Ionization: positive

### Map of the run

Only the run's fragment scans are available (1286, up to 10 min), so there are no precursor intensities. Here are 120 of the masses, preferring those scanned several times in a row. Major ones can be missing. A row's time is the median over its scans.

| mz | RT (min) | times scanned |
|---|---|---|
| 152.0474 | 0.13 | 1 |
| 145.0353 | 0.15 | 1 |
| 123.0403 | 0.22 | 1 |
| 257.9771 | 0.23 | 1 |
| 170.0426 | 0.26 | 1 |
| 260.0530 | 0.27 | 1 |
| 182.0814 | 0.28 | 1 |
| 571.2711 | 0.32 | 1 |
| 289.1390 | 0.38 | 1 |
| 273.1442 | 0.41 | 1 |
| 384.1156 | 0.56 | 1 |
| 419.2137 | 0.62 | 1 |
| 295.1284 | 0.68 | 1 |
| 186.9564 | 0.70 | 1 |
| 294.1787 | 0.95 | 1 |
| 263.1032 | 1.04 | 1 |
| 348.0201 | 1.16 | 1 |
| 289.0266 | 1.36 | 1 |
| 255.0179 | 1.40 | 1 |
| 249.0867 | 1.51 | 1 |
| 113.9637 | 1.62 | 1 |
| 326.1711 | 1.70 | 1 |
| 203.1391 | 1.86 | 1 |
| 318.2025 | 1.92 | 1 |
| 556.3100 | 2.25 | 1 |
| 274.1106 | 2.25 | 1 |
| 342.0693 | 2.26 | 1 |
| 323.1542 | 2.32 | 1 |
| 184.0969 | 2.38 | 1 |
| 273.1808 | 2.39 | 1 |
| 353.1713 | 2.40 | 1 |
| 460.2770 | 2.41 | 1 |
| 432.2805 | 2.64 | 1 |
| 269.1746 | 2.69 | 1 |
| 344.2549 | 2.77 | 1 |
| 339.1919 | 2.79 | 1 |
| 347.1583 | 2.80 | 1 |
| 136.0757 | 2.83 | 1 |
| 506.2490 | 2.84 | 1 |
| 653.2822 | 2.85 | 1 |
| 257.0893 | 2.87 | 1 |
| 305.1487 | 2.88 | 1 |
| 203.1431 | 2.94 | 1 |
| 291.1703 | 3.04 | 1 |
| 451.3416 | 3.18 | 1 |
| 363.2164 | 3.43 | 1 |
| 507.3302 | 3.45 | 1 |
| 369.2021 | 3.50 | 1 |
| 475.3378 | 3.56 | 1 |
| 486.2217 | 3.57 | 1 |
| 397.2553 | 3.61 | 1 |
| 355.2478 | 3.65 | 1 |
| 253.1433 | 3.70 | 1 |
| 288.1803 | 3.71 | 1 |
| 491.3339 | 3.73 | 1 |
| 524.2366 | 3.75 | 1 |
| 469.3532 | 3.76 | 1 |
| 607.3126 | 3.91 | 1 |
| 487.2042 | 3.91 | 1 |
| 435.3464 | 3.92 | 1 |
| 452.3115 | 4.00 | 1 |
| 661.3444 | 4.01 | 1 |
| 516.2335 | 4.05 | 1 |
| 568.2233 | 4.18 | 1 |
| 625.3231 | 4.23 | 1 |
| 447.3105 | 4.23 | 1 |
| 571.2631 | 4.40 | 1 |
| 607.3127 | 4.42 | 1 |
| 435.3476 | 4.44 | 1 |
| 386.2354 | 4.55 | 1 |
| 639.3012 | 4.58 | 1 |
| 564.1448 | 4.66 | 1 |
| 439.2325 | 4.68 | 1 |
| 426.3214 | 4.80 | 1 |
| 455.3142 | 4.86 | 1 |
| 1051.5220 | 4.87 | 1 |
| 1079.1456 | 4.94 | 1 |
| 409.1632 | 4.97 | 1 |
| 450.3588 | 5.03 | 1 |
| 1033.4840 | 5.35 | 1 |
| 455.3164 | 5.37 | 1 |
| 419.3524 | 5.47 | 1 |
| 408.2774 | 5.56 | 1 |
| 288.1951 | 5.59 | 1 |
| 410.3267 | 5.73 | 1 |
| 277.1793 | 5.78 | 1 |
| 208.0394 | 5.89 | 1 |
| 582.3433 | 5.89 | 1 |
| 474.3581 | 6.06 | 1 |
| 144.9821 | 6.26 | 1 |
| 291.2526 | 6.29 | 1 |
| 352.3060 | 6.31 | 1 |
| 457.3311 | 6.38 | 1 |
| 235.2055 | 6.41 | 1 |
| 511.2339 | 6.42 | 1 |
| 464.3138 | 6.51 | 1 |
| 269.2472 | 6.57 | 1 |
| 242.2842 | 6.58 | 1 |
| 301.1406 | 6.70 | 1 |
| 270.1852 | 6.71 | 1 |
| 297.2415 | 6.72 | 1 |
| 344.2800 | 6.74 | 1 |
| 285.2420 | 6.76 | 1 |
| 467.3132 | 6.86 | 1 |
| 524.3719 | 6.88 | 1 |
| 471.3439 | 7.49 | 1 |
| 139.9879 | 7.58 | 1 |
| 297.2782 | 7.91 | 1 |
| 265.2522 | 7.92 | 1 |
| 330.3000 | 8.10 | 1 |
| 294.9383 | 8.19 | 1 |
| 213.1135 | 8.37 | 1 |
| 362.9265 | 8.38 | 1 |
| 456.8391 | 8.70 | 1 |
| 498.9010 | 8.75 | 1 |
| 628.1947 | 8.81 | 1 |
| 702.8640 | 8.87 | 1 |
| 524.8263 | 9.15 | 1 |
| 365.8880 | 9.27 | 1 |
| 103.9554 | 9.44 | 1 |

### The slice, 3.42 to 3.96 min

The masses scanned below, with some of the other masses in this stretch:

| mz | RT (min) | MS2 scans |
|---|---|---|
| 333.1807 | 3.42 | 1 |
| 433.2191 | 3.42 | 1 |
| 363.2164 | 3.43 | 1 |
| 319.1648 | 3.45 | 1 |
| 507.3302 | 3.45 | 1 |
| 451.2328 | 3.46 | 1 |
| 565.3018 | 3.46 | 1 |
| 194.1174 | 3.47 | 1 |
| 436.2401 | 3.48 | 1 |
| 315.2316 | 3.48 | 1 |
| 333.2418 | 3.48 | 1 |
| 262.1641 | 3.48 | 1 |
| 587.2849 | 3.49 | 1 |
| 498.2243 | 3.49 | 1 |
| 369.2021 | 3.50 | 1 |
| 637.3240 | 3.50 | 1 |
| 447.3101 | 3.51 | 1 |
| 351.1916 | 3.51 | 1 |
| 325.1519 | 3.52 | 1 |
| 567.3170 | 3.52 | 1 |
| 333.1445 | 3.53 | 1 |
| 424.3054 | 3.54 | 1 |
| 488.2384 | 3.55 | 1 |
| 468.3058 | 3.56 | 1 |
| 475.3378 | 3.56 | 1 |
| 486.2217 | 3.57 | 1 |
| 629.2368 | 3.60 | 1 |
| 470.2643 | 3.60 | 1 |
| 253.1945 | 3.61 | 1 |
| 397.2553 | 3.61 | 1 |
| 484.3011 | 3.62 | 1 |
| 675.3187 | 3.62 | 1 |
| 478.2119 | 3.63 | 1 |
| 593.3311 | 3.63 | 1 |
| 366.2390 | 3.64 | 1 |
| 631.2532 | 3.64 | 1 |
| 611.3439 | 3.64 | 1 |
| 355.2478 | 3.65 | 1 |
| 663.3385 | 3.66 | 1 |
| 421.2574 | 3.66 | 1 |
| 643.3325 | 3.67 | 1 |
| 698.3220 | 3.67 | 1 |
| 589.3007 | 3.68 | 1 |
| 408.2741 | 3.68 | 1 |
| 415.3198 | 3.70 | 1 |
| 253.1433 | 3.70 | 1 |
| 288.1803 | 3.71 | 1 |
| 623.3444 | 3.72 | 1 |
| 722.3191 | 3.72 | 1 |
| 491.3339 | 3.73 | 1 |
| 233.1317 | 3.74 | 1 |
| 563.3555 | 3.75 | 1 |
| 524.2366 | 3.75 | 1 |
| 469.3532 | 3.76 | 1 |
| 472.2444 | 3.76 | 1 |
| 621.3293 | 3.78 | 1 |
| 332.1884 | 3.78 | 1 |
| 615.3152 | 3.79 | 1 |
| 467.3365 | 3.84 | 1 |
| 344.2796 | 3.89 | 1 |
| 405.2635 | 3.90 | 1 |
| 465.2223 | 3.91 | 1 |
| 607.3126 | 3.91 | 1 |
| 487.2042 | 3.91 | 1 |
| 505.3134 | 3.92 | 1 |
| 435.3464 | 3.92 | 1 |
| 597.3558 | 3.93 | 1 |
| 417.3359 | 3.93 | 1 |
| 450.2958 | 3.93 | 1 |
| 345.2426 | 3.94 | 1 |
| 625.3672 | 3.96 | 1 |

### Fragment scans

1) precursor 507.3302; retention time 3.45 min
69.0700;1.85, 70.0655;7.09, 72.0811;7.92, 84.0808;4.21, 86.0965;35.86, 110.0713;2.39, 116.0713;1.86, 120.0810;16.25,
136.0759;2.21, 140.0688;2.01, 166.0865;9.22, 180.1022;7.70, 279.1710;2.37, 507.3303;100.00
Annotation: Fragments with one fitting formula: 120.0810 C8H10N+, 116.0713 C5H10NO2+, 86.0965 C5H12N+, 84.0808 C5H10N+, 72.0811 C4H10N+, 70.0655 C4H8N+, 69.0700 C5H9+. No formula scored well. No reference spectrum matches.

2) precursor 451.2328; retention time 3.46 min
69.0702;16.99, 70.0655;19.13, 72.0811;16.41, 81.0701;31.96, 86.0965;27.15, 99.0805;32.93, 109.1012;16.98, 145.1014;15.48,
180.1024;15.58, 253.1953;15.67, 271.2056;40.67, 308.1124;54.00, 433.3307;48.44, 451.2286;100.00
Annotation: Fragments with one fitting formula: 145.1014 C11H13+, 109.1012 C8H13+, 86.0965 C5H12N+, 81.0701 C6H9+, 72.0811 C4H10N+, 70.0655 C4H8N+, 69.0702 C5H9+. No formula scored well. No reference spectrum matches.

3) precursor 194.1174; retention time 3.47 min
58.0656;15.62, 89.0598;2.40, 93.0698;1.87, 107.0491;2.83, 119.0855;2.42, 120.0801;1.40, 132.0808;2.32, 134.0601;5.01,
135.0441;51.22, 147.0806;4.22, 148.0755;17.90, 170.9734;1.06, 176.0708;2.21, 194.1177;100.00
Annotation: Tentatively (4-carboxyphenyl)methyl-trimethylazanium, C[N+](C)(C)Cc1ccc(C(=O)O)cc1 (C11H16NO2, [M]+).
Peak assignments: 58.0656 C3H8N+; 107.0491 C7H7O+ loss of C4H9NO; 119.0855 C9H11+ loss of C2H5NO2; 132.0808 C9H10N+ loss of C2H6O2; 134.0601 C8H8NO+ loss of C3H8O; 135.0441 C8H7O2+ loss of C3H9N; 147.0806 C10H11O+ loss of CH5NO; 148.0755 C9H10NO+ loss of C2H6O; 194.1177 C11H16NO2+ precursor
Candidates for C11H16NO2 [M]+, with the chance of each: (4-carboxyphenyl)methyl-trimethylazanium, C[N+](C)(C)Cc1ccc(C(=O)O)cc1, p=0.53; (3-carboxyphenyl)methyl-trimethylazanium, C[N+](C)(C)Cc1cccc(C(=O)O)c1, p=0.06; none of these, p=0.41

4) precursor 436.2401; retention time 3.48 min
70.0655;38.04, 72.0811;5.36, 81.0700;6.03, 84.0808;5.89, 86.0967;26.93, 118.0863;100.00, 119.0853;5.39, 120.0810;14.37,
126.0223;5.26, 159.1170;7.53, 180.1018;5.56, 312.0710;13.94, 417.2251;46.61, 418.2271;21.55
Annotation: Fragments with one fitting formula: 159.1170 C12H15+, 120.0810 C8H10N+, 119.0853 C9H11+, 118.0863 C5H12NO2+, 86.0967 C5H12N+, 84.0808 C5H10N+, 81.0700 C6H9+, 72.0811 C4H10N+, 70.0655 C4H8N+. No formula scored well. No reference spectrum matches.

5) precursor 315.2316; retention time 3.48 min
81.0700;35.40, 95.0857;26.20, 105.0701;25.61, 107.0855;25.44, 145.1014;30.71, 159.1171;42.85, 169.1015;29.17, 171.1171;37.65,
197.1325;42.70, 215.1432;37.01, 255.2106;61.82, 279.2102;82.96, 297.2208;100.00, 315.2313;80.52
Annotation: Composition C21H31O2+; not identified further.
Peak assignments: 81.0700 C6H9+; 95.0857 C7H11+; 105.0701 C8H9+; 107.0855 C8H11+; 145.1014 C11H13+; 159.1171 C12H15+; 169.1015 C13H13+; 171.1171 C13H15+; 197.1325 C15H17+; 215.1432 C15H19O+; 255.2106 C19H27+ loss of C2H4O2; 279.2102 C21H27+ loss of 2 H2O; 297.2208 C21H29O+ loss of H2O; 315.2313 C21H31O2+ precursor

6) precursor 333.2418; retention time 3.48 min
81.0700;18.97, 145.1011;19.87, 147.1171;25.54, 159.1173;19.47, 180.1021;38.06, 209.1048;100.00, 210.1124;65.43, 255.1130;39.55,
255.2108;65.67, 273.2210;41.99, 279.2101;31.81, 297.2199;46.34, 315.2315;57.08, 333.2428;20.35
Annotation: Likely formula C21H32O3 ([M+H]+, ion C21H33O3+).
Peak assignments: 81.0700 C6H9+; 145.1011 C11H13+; 147.1171 C11H15+; 159.1173 C12H15+; 255.2108 C19H27+ loss of C2H6O3; 273.2210 C19H29O+ loss of C2H4O2; 279.2101 C21H27+ loss of 3 H2O; 297.2199 C21H29O+ loss of 2 H2O; 315.2315 C21H31O2+ loss of H2O; 333.2428 C21H33O3+ precursor
Candidates for C21H32O3 [M+H]+, with the chance of each: Alfaxalone, CC(=O)C1CCC2C3CCC4CC(O)CCC4(C)C3C(=O)CC12C, p=0.18; CC(=O)C1CCC2C3CCC4CC(O)CCC4(C)C3C3OC3C12C, p=0.10; CC(=O)C1CCC2C3CC=C4CC(O)CCC4(C)C3CCC12CO, p=0.07; 17alpha-hydroxypregnenolone, CC(=O)C1(O)CCC2C3CC=C4CC(O)CCC4(C)C3CCC21C, p=0.04; 5beta-dihydrodeoxycorticosterone, CC12CCC(=O)CC1CCC1C2CCC2(C)C(C(=O)CO)CCC12, p=0.04; none of these, p=0.57

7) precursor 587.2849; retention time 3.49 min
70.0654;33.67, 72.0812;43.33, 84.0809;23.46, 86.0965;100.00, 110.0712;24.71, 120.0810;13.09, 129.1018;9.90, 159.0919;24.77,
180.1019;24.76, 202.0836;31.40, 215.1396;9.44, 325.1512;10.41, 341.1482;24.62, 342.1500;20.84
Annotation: Fragments with one fitting formula: 159.0919 C10H11N2+, 120.0810 C8H10N+, 86.0965 C5H12N+, 84.0809 C5H10N+, 72.0812 C4H10N+, 70.0654 C4H8N+. No formula scored well. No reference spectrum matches.

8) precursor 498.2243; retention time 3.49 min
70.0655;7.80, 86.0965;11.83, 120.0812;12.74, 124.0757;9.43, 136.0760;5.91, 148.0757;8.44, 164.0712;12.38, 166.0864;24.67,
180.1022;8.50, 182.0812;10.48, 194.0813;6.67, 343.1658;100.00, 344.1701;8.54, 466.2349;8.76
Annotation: Fragments with one fitting formula: 120.0812 C8H10N+, 86.0965 C5H12N+, 70.0655 C4H8N+. No formula scored well. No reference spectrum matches.

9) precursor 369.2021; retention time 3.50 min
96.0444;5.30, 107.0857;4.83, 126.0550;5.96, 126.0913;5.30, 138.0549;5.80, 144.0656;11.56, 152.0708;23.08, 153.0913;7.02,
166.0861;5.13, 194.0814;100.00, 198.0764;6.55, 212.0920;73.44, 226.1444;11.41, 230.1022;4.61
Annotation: Ion formula probably C21H30NaO4+. Another ion of the same compound would help confirm this. Some main peaks are unassigned, so the spectrum may be mixed.

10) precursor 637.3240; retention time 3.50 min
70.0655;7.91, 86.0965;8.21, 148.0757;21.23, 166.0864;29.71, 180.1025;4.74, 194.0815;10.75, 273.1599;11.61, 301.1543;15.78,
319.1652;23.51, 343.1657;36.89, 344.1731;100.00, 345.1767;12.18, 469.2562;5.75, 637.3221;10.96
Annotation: Likely formula C17H22N2O4 ([2M+H]+, ion C34H45N4O8+). Another ion of the same compound would help confirm this.
Peak assignments: 70.0655 C4H8N+; 86.0965 C5H12N+; 148.0757 C9H10NO+; 166.0864 C9H12NO2+; 180.1025 C10H14NO2+; 194.0815 C10H12NO3+; 273.1599 C16H21N2O2+; 301.1543 C17H21N2O3+; 319.1652 C17H23N2O4+; 343.1657 C19H23N2O4+; 344.1731 C19H24N2O4+•; 637.3221 C34H45N4O8+ precursor

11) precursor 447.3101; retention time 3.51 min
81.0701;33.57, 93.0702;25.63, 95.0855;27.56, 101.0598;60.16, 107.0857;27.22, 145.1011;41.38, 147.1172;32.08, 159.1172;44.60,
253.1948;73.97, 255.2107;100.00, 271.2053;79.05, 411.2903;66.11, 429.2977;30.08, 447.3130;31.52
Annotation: Mass differences fit 2 H2O to 411.2903. Fragments with one fitting formula: 159.1172 C12H15+, 147.1172 C11H15+, 145.1011 C11H13+, 107.0857 C8H11+, 95.0855 C7H11+, 93.0702 C7H9+, 81.0701 C6H9+. No formula scored well. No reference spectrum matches.

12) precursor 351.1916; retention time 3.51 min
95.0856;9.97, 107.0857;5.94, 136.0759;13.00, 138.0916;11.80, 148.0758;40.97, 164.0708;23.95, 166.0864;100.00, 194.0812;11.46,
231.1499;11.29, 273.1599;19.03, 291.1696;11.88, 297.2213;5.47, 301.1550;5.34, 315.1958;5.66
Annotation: Ion formula probably C18H27N2O5+.
Peak assignments: 95.0856 C7H11+; 107.0857 C8H11+; 136.0759 C8H10NO+; 138.0916 C8H12NO+; 148.0758 C9H10NO+; 164.0708 C9H10NO2+; 166.0864 C9H12NO2+; 194.0812 C10H12NO3+; 231.1499 C14H19N2O+; 273.1599 C16H21N2O2+ loss of C2H6O3; 291.1696 C16H23N2O3+ loss of C2H4O2; 301.1550 C17H21N2O3+

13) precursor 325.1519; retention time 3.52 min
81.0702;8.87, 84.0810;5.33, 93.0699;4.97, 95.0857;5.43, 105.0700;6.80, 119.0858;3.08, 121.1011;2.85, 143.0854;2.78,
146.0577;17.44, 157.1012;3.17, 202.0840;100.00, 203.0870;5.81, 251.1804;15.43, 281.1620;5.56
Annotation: Ion formula probably C17H22N2NaO3+. This scan alone may not settle the call.
Peak assignments: 81.0702 C6H9+; 84.0810 C5H10N+; 93.0699 C7H9+; 95.0857 C7H11+; 105.0700 C8H9+; 146.0577 C7H9NNaO+; 202.0840 C10H13NNaO2+; 281.1620 C16H22N2NaO+ loss of CO2

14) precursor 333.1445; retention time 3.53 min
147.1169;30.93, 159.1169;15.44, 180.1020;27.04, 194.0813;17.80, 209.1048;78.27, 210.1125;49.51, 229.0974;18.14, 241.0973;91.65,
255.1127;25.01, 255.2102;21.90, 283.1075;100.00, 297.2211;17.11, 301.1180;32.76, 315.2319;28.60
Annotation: Likely formula C17H20N2O5 ([M+H]+, ion C17H21N2O5+).
Peak assignments: 147.1169 C11H15+; 159.1169 C12H15+; 180.1020 C10H14NO2+; 194.0813 C10H12NO3+; 209.1048 C11H15NO3+•; 210.1125 C11H16NO3+; 229.0974 C13H13N2O2+; 241.0973 C14H13N2O2+ loss of C3H8O3; 255.1127 C15H15N2O2+ loss of C2H6O3; 283.1075 C16H15N2O3+; 301.1180 C16H17N2O4+ loss of CH4O

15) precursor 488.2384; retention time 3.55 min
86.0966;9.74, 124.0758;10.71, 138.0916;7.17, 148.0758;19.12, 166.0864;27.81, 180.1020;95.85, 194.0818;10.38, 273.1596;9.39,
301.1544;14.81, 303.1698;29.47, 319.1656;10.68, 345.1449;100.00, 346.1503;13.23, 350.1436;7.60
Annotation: Fragments with one fitting formula: 138.0916 C8H12NO+, 86.0966 C5H12N+. Candidate ion formulas, none certain: C25H34N3O7+, score 0.44. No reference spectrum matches.

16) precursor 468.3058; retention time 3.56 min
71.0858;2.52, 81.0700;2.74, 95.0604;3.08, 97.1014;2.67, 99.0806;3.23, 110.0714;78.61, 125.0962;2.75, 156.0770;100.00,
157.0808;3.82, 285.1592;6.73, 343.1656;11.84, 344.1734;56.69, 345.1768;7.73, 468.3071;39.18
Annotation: Likely formula C24H41N3O6 ([M+H]+, ion C24H42N3O6+). Class: Carboxylic acids and derivatives. This scan alone may not settle the call.
Peak assignments: 110.0714 C5H8N3+; 156.0770 C6H10N3O2+; 468.3071 C24H42N3O6+ precursor

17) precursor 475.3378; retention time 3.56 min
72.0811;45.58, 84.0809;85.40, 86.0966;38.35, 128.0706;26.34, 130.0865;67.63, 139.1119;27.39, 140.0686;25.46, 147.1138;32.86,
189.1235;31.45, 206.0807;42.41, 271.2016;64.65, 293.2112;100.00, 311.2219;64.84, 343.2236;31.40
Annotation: Ion formula probably C24H47N2O7+.
Peak assignments: 72.0811 C4H10N+; 84.0809 C5H10N+; 86.0966 C5H12N+; 128.0706 C6H10NO2+; 130.0865 C6H12NO2+; 139.1119 C9H15O+; 147.1138 C6H15N2O2+; 189.1235 C8H17N2O3+; 206.0807 C11H12NO3+; 271.2016 C14H27N2O3+; 311.2219 C18H31O4+; 343.2236 C17H31N2O5+

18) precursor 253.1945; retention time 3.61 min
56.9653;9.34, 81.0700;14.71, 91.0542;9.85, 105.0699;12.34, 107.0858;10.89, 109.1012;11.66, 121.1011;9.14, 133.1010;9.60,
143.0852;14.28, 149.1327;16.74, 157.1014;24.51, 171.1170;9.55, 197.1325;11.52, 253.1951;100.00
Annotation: Likely formula C19H28O2 ([M+H-2H2O]+, ion C19H25+).
Peak assignments: 81.0700 C6H9+; 91.0542 C7H7+; 105.0699 C8H9+; 107.0858 C8H11+; 109.1012 C8H13+; 121.1011 C9H13+; 133.1010 C10H13+; 143.0852 C11H11+; 149.1327 C11H17+; 157.1014 C12H13+ loss of C7H12; 171.1170 C13H15+ loss of C6H10; 197.1325 C15H17+ loss of C4H8; 253.1951 C19H25+ precursor
Candidates for C19H28O2 [M+H-2H2O]+, with the chance of each: CC12C=CCC1C1C(O)C=C3CC(O)CCC3(C)C1CC2 (in silico), p=0.07; CC12CCC(O)CC1=CC=C1C2CCC2(C)C(O)CCC12, p=0.06; CC12CCC=CC1=CC(O)C1C2CCC2(C)C(O)CCC12 (in silico), p=0.03; none of these, p=0.84

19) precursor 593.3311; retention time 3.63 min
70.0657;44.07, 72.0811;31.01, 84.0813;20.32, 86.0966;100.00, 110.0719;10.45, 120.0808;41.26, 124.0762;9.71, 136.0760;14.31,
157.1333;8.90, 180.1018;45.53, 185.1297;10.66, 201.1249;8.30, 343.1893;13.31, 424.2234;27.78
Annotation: Ion formula probably C33H45N4O6+. Another ion of the same compound would help confirm this.
Peak assignments: 70.0657 C4H8N+; 72.0811 C4H10N+; 84.0813 C5H10N+; 86.0966 C5H12N+; 110.0719 C5H8N3+; 120.0808 C8H10N+; 124.0762 C7H10NO+; 136.0760 C8H10NO+; 157.1333 C8H17N2O+; 180.1018 C10H14NO2+; 185.1297 C9H17N2O2+; 424.2234 C24H30N3O4+

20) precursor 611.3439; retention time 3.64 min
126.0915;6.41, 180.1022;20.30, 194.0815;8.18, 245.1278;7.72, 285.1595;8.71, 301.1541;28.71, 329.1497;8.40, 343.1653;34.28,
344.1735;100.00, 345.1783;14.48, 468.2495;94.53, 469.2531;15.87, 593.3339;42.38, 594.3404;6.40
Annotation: Likely formula C33H46N4O7 ([M+H]+, ion C33H47N4O7+). Class: Tetrapyrroles and derivatives.
Peak assignments: 126.0915 C7H12NO+; 180.1022 C10H14NO2+; 194.0815 C10H12NO3+; 245.1278 C14H17N2O2+; 285.1595 C17H21N2O2+; 301.1541 C17H21N2O3+; 329.1497 C18H21N2O4+; 343.1653 C19H23N2O4+; 344.1735 C19H24N2O4+•; 468.2495 C26H34N3O5+; 593.3339 C33H45N4O6+ loss of H2O

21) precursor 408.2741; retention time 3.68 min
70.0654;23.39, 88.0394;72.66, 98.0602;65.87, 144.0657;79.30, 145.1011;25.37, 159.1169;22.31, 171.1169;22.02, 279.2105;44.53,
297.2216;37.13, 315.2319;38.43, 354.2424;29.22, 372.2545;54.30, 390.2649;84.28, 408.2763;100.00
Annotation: Composition C23H38NO5+; not identified further.
Peak assignments: 70.0654 C4H8N+; 88.0394 C3H6NO2+; 98.0602 C5H8NO+; 144.0657 C6H10NO3+; 145.1011 C11H13+; 159.1169 C12H15+; 171.1169 C13H15+; 279.2105 C21H27+; 297.2216 C21H29O+; 315.2319 C21H31O2+ loss of C2H7NO3; 354.2424 C23H32NO2+ loss of 3 H2O; 372.2545 C23H34NO3+ loss of 2 H2O; 390.2649 C23H36NO4+ loss of H2O; 408.2763 C23H38NO5+ precursor

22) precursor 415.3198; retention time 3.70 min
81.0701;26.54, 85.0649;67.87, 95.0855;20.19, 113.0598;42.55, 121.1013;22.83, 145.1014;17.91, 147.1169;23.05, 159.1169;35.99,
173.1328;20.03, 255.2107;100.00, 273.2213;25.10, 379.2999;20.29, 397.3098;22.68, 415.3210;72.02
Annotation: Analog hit: Tigogenin | CC1CCC2(OC1)OC1CC3C4CCC5CC(O)CCC5(C)C4CCC3(C)C1C2C | [M+H-H2O]+ | delta +15.9949 | +O. Ion formula C27H43O3+. Reads as an extra oxygen (hydroxylated or oxidized form). The link is tentative.
Peak assignments: 81.0701 C6H9+; 85.0649 C5H9O+; 95.0855 C7H11+; 113.0598 C6H9O2+; 121.1013 C9H13+; 145.1014 C11H13+; 147.1169 C11H15+; 159.1169 C12H15+; 173.1328 C13H17+; 255.2107 C19H27+; 397.3098 C27H41O2+ loss of H2O; 415.3210 C27H43O3+ precursor

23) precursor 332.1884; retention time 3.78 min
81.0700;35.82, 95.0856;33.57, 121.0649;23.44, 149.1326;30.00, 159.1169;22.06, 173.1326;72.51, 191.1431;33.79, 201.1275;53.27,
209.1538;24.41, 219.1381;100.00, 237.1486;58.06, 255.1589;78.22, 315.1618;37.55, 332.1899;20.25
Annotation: Composition C16H30NO4S+; not identified further.
Peak assignments: 81.0700 C6H9+; 95.0856 C7H11+; 121.0649 C8H9O+; 149.1326 C11H17+; 159.1169 C12H15+; 173.1326 C13H17+; 191.1431 C13H19O+; 201.1275 C14H17O+; 209.1538 C13H21O2+; 219.1381 C14H19O2+; 237.1486 C14H21O3+; 255.1589 C14H23O4+ loss of C2H7NS; 315.1618 C16H27O4S+ loss of NH3; 332.1899 C16H30NO4S+ precursor

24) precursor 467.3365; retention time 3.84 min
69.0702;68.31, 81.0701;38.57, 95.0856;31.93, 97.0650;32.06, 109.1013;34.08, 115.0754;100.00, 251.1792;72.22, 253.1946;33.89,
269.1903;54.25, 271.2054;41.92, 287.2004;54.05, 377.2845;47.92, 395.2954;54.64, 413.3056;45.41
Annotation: Likely formula C27H46O6 ([M+H]+, ion C27H47O6+). Class: Steroids and steroid derivatives.
Peak assignments: 69.0702 C5H9+; 81.0701 C6H9+; 95.0856 C7H11+; 97.0650 C6H9O+; 109.1013 C8H13+; 115.0754 C6H11O2+; 251.1792 C19H23+; 253.1946 C19H25+; 377.2845 C27H37O+; 395.2954 C27H39O2+; 413.3056 C27H41O3+ loss of 3 H2O
Candidates for C27H46O6 [M+H]+, with the chance of each: CC(C(O)CCC(C)(O)CO)C1C(O)CC2C3CC=C4CC(O)CCC4(C)C3C(O)CC21C (in silico), p=0.10; CC(C)(O)CCC(O)C(C)(O)C1CCC2=C3CC(O)C4CC(O)C(O)CC4(C)C3CCC21C, p=0.07; none of these, p=0.83

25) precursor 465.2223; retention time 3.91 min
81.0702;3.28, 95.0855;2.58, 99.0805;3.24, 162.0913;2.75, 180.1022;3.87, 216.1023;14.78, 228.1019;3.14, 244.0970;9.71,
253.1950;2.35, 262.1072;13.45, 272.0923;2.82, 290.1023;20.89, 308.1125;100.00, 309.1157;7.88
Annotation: Candidate ion formulas, none certain: C23H33N2O8+, score 0.22. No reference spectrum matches.

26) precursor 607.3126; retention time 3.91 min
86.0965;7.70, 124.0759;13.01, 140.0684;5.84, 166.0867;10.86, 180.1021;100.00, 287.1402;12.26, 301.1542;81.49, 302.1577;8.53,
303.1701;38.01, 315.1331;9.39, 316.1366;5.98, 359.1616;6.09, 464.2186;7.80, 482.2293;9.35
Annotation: Likely formula C33H42N4O7 ([M+H]+, ion C33H43N4O7+). Class: Tetrapyrroles and derivatives.
Peak assignments: 86.0965 C5H12N+; 124.0759 C7H10NO+; 166.0867 C9H12NO2+; 180.1021 C10H14NO2+; 287.1402 C16H19N2O3+; 301.1542 C17H21N2O3+; 303.1701 C17H23N2O3+; 315.1331 C17H19N2O4+; 359.1616 C19H23N2O5+; 464.2186 C26H30N3O5+; 482.2293 C26H32N3O6+

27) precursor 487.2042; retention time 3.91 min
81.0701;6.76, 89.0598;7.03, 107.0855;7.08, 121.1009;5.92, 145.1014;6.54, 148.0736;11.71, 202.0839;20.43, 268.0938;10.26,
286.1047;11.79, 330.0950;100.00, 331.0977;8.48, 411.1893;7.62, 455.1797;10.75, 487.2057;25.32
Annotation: Mass differences fit CH4O to 455.1797. Fragments with one fitting formula: 145.1014 C11H13+, 121.1009 C9H13+, 107.0855 C8H11+, 89.0598 C4H9O2+, 81.0701 C6H9+. No formula scored well. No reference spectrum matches.

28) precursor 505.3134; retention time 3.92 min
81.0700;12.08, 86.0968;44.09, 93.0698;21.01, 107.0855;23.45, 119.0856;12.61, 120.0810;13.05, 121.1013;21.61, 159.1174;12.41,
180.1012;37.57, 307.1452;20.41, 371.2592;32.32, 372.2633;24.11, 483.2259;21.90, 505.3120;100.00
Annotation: Fragments with one fitting formula: 159.1174 C12H15+, 121.1013 C9H13+, 120.0810 C8H10N+, 119.0856 C9H11+, 107.0855 C8H11+, 93.0698 C7H9+, 86.0968 C5H12N+, 81.0700 C6H9+. No formula scored well. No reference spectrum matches.

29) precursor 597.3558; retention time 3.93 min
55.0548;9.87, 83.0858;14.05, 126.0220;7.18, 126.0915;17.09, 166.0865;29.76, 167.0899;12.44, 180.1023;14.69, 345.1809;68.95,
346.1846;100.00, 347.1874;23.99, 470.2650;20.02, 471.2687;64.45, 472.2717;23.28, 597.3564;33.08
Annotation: Fragments with one fitting formula: 83.0858 C6H11+, 55.0548 C4H7+. No formula scored well. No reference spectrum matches.

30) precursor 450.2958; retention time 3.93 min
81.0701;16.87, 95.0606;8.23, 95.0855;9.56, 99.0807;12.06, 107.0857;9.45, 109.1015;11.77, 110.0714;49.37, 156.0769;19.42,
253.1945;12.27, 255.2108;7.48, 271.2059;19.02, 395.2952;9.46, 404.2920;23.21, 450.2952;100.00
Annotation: Ion formula probably C24H40N3O5+.
Peak assignments: 81.0701 C6H9+; 95.0606 C5H7N2+; 95.0855 C7H11+; 99.0807 C6H11O+; 107.0857 C8H11+; 109.1015 C8H13+; 110.0714 C5H8N3+; 156.0769 C6H10N3O2+; 253.1945 C19H25+; 255.2108 C19H27+; 271.2059 C19H27O+; 404.2920 C23H38N3O3+ loss of CH2O2; 450.2952 C24H40N3O5+ precursor

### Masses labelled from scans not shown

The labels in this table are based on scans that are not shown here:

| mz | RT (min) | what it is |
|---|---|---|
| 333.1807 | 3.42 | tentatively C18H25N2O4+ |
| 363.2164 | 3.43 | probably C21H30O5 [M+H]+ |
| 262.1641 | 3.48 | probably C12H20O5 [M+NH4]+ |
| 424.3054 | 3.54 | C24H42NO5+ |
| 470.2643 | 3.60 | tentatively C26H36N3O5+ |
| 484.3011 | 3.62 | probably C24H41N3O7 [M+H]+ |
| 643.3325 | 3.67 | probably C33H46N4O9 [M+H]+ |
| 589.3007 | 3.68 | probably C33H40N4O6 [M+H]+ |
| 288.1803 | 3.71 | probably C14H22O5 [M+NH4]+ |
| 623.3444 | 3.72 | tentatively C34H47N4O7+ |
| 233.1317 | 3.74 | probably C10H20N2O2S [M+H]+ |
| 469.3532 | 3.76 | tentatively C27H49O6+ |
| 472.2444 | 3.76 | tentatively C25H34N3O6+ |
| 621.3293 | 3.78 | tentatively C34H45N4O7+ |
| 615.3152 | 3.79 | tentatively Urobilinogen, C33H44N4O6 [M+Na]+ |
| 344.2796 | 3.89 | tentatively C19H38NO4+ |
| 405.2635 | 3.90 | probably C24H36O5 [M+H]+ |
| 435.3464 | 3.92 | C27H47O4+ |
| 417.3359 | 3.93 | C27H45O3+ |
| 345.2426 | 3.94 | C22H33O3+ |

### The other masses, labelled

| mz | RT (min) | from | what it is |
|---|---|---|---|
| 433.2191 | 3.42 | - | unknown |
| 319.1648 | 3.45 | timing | probably [M+H]+ of the molecule that gives 637.3240 (C17H22N2O4) |
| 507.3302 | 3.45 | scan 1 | unknown |
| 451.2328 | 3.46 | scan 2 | unknown |
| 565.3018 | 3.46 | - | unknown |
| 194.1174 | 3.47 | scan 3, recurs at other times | tentatively (4-carboxyphenyl)methyl-trimethylazanium, C11H16NO2 [M]+, usually a lab contaminant (perhaps background, or a peak's tail) |
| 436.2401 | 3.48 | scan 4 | unknown |
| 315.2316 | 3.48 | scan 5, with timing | probably [M+H-H2O]+ of the molecule that gives 333.2418 (C21H32O3) |
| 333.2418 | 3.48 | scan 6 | probably C21H32O3 [M+H]+ |
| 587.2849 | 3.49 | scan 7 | unknown |
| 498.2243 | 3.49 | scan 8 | unknown |
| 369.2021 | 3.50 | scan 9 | tentatively C21H30NaO4+ (the spectrum may be mixed) |
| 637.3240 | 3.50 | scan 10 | probably C17H22N2O4 [2M+H]+ |
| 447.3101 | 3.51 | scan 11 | unknown |
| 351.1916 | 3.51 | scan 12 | tentatively C18H27N2O5+ |
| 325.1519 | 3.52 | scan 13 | tentatively C17H22N2NaO3+ |
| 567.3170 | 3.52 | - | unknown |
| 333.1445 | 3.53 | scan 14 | probably C17H20N2O5 [M+H]+ |
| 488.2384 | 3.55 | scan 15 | unknown |
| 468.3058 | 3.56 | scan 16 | probably C24H41N3O6 [M+H]+ |
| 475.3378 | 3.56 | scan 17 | tentatively C24H47N2O7+ |
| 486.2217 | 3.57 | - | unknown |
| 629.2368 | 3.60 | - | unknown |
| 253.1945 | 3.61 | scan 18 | probably C19H28O2 [M+H-2H2O]+ |
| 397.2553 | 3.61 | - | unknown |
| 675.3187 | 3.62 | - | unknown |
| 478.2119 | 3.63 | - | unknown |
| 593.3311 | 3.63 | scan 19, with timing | probably [M+H-H2O]+ of the molecule that gives 611.3439 (C33H46N4O7) |
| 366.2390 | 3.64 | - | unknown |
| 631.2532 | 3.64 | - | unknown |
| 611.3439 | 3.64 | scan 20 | probably C33H46N4O7 [M+H]+ |
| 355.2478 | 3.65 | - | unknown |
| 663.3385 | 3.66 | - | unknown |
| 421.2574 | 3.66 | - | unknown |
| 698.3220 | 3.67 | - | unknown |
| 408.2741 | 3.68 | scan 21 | C23H38NO5+ |
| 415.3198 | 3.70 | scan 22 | C27H43O3+ |
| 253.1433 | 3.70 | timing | probably [M+H-H2O]+ of the molecule that gives 288.1803 (C14H22O5) |
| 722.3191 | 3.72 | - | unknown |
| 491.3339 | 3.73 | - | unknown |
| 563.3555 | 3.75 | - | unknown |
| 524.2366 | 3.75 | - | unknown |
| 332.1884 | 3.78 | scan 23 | C16H30NO4S+ |
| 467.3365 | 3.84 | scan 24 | probably C27H46O6 [M+H]+ |
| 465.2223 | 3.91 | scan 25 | unknown |
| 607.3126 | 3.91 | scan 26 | probably C33H42N4O7 [M+H]+ |
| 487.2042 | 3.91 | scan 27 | unknown |
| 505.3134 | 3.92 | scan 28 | unknown |
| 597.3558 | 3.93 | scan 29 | unknown |
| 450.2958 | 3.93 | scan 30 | tentatively C24H40N3O5+ |
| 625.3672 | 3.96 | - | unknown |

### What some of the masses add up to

- At 3.48 min, 2 masses probably come from one molecule, C21H32O3: 333.2418 [M+H]+ and 315.2316 [M+H-H2O]+.
- At 3.50 min, 2 masses probably come from one molecule, C17H22N2O4: 637.3240 [2M+H]+ and 319.1648 [M+H]+.
- At 3.64 min, 2 masses probably come from one molecule, C33H46N4O7: 611.3439 [M+H]+ and 593.3311 [M+H-H2O]+.
- At 3.71 min, 2 masses probably come from one molecule, C14H22O5: 288.1803 [M+NH4]+ and 253.1433 [M+H-H2O]+.